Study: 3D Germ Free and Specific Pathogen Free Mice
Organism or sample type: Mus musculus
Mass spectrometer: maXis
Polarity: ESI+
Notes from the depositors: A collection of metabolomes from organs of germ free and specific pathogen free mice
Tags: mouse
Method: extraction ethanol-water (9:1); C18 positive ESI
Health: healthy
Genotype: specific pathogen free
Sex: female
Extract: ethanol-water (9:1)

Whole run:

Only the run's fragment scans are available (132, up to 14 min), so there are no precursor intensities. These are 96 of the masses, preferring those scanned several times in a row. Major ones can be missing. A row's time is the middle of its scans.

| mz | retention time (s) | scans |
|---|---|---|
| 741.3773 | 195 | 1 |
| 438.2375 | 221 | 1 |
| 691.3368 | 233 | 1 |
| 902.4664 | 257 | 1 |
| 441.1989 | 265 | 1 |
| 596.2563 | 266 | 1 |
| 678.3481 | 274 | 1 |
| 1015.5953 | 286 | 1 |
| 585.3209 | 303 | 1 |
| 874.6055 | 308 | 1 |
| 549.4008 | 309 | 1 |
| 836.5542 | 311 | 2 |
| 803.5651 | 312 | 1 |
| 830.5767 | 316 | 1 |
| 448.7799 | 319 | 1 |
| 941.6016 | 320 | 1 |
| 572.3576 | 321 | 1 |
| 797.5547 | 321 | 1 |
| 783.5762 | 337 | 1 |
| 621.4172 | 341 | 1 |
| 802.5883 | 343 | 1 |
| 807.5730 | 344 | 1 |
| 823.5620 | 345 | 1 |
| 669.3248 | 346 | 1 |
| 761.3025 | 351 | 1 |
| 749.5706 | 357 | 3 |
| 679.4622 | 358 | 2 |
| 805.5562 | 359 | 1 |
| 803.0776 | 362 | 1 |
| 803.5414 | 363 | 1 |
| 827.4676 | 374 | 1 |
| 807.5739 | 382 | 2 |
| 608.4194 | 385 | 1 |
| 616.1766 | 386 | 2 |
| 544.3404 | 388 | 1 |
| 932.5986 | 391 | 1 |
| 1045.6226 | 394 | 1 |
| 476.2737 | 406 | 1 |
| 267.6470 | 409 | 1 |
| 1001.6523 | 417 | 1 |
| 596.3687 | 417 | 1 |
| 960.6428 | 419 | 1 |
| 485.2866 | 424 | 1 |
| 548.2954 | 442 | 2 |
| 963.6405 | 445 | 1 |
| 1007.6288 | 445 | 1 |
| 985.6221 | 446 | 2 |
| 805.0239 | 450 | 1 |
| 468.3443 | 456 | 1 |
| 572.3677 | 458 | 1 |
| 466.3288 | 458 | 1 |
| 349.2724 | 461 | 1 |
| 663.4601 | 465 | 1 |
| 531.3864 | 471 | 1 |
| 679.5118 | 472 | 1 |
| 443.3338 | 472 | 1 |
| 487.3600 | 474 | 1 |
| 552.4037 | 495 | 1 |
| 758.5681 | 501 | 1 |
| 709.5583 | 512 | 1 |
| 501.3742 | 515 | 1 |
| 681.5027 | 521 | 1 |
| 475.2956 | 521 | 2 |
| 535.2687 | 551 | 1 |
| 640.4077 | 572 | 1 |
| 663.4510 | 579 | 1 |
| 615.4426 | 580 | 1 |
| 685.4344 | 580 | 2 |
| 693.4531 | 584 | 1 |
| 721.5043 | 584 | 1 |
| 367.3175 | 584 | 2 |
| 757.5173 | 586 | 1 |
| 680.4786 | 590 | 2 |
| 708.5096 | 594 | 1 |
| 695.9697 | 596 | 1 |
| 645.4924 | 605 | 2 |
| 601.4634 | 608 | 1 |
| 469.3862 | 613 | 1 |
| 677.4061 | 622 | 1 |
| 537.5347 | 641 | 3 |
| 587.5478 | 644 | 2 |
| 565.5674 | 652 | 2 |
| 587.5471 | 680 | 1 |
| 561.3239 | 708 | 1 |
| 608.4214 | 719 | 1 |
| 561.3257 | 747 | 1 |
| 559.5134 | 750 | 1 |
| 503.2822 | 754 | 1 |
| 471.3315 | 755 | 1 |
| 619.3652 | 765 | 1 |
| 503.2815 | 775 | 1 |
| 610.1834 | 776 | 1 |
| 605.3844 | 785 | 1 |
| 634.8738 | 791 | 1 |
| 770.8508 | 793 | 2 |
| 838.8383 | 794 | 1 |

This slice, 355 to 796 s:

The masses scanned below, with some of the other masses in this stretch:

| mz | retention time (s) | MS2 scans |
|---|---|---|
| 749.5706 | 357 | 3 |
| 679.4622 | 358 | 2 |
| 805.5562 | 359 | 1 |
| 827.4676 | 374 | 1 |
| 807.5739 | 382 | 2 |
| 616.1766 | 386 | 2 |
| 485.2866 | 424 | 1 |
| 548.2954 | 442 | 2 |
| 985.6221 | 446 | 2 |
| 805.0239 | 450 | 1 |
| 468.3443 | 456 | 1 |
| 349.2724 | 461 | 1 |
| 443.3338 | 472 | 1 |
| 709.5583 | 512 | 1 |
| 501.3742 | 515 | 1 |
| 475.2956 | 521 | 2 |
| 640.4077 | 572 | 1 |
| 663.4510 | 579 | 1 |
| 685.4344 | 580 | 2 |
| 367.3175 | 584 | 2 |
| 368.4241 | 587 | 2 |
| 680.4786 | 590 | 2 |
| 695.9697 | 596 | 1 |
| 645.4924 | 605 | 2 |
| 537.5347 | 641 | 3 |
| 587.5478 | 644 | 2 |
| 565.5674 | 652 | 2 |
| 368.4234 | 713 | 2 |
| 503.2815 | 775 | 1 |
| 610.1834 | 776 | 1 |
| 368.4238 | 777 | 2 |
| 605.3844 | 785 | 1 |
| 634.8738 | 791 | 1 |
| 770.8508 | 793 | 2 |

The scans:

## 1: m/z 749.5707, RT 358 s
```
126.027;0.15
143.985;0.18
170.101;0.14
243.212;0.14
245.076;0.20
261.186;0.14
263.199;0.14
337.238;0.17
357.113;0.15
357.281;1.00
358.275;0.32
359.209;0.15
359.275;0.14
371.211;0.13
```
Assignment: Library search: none. Ranked ion formulas (unconfirmed): C40H83N2O6P2+ 0.10.

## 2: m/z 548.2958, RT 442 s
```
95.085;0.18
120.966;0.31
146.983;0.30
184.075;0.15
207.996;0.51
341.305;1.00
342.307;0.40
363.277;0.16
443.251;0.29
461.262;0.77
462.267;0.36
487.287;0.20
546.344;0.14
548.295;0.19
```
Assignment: A weak lead: LPS 18:0, C24H48NO9P, [M+Na]+.

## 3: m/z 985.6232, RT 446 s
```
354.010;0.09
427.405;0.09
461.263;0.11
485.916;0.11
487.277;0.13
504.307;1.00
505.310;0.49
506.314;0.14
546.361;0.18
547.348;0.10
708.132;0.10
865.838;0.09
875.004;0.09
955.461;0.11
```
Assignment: Best ion formula, uncertain: C46H96N2NaO14P2+. A better scan would help confirm this.

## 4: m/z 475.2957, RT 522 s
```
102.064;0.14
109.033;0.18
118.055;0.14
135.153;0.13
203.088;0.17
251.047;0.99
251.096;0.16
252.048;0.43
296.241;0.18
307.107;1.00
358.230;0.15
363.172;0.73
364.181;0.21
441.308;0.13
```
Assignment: Best ion formula, uncertain: C28H44O4P+.

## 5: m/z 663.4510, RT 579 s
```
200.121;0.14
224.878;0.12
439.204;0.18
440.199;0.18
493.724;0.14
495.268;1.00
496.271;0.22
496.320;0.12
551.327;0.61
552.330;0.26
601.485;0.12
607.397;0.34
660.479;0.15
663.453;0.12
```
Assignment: Tentatively Tris(2,4-di-tert-butylphenyl)phosphate, CC(C)(C)c1ccc(OP(=O)(Oc2ccc(C(C)(C)C)cc2C(C)(C)C)Oc2ccc(C(C)(C)C)cc2C(C)(C)C)c(C(C)(C)C)c1 or a related isomer (C42H63O4P, [M+H]+).

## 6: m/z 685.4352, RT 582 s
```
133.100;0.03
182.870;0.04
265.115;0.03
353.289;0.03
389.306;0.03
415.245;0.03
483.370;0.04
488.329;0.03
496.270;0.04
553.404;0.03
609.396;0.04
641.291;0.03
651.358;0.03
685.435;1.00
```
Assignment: Appears at about the same time as scan 5, and the two masses fit one molecule, C42H63O4P, as [M+H]+ there and [M+Na]+ here. The ion is then C42H63NaO4P+.

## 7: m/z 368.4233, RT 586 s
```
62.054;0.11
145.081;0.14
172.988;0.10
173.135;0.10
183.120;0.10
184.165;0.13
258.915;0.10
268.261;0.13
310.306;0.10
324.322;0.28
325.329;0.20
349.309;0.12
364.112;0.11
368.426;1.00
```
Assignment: Best ion formula, uncertain: C25H54N+. A better scan would help confirm this. Much of the strong signal is not assigned to this ion.

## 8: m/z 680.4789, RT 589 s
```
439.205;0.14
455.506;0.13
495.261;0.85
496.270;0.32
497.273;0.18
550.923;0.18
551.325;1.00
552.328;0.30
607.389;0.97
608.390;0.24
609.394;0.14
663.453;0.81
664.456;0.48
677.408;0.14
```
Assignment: Best ion formula, uncertain: C42H67NO4P+.

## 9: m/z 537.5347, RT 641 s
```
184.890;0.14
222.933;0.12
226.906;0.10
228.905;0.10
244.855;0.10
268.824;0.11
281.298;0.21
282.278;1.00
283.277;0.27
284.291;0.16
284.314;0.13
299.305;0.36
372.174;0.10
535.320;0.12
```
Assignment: Best ion formula, uncertain: C34H69N2O2+.

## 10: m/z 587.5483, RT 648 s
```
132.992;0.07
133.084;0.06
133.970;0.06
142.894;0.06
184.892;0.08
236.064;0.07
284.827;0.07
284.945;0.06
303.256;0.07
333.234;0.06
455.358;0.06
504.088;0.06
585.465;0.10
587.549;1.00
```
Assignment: Best ion formula, uncertain: C36H72N2NaO2+. This ion alone may not settle the call.

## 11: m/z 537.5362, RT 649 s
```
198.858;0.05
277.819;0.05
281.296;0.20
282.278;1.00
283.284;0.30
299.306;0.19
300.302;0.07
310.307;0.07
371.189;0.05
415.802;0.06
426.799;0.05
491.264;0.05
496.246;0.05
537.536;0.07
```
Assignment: Best ion formula, uncertain: C34H69N2O2+.
Possible structures for C34H68N2O2 [M+H]+ (probability):
  N-[2-(hexadecanoylamino)ethyl]hexadecanamide, CCCCCCCCCCCCCCCC(=O)NCCNC(=O)CCCCCCCCCCCCCCC (0.32)
  none of these (0.68)
Peaks:
  281.296: C18H37N2+
  282.278: C18H36NO+
  299.306: C18H39N2O+
  537.536: C34H69N2O2+ (precursor)

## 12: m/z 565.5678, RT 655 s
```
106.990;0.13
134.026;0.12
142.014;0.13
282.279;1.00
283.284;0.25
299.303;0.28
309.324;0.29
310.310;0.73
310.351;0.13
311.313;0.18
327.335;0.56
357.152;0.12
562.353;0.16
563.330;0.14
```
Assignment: Best ion formula, uncertain: C36H73N2O2+.

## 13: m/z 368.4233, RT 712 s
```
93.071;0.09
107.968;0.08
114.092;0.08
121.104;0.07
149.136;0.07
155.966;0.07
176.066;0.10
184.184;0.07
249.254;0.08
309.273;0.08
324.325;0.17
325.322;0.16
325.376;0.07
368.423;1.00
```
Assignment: Best ion formula, uncertain: C25H54N+. A better scan would help confirm this.

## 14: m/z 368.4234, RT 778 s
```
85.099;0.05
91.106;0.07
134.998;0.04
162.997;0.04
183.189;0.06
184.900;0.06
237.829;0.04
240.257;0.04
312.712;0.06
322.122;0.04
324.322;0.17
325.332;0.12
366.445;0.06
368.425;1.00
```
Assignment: Best ion formula, uncertain: C25H54N+. A better scan would help confirm this.

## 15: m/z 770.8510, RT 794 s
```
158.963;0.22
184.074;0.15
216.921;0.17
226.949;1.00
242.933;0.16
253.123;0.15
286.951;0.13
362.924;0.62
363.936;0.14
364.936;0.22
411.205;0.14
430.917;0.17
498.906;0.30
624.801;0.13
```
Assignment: Likely salt cluster ion. A better scan would help confirm this.

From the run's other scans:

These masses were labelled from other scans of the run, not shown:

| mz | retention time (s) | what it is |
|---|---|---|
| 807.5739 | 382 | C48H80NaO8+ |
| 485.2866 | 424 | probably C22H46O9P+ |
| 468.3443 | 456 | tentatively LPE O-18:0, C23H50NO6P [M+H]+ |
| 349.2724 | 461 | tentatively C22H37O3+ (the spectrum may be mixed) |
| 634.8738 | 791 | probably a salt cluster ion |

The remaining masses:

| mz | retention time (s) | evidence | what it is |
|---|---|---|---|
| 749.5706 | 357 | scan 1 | unknown |
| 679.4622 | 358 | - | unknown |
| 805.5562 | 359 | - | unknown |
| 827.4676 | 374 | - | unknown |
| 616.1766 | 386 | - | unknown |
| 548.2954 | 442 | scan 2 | tentatively LPS 18:0, C24H48NO9P [M+Na]+ |
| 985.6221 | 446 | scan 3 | tentatively C46H96N2NaO14P2+ |
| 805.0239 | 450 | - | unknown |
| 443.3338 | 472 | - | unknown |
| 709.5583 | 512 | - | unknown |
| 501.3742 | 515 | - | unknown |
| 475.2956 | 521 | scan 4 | tentatively C28H44O4P+ |
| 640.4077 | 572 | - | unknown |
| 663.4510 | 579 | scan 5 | tentatively Tris(2,4-di-tert-butylphenyl)phosphate or an isomer, C42H63O4P [M+H]+, usually a lab contaminant |
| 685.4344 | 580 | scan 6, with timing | probably [M+Na]+ of the molecule that gives 663.4510 (tentatively Tris(2,4-di-tert-butylphenyl)phosphate or an isomer), usually a lab contaminant |
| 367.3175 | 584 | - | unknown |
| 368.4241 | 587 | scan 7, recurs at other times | tentatively C25H54N+ (the spectrum may be mixed) (perhaps background, or a peak's tail) |
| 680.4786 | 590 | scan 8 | tentatively C42H67NO4P+ |
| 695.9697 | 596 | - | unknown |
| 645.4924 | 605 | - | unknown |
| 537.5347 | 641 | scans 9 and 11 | tentatively C34H69N2O2+ |
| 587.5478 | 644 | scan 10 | tentatively C36H72N2NaO2+ |
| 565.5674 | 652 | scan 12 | tentatively C36H73N2O2+ |
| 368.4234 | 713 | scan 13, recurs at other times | tentatively C25H54N+ (perhaps background, or a peak's tail) |
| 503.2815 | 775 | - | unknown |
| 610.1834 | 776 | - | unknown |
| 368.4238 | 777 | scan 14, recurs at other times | tentatively C25H54N+ (perhaps background, or a peak's tail) |
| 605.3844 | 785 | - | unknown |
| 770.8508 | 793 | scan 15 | probably a salt cluster ion |

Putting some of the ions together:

- At 579 s, 2 masses probably come from one molecule, tentatively Tris(2,4-di-tert-butylphenyl)phosphate or an isomer (C42H63O4P), usually a lab contaminant: 663.4510 [M+H]+ and 685.4344 [M+Na]+.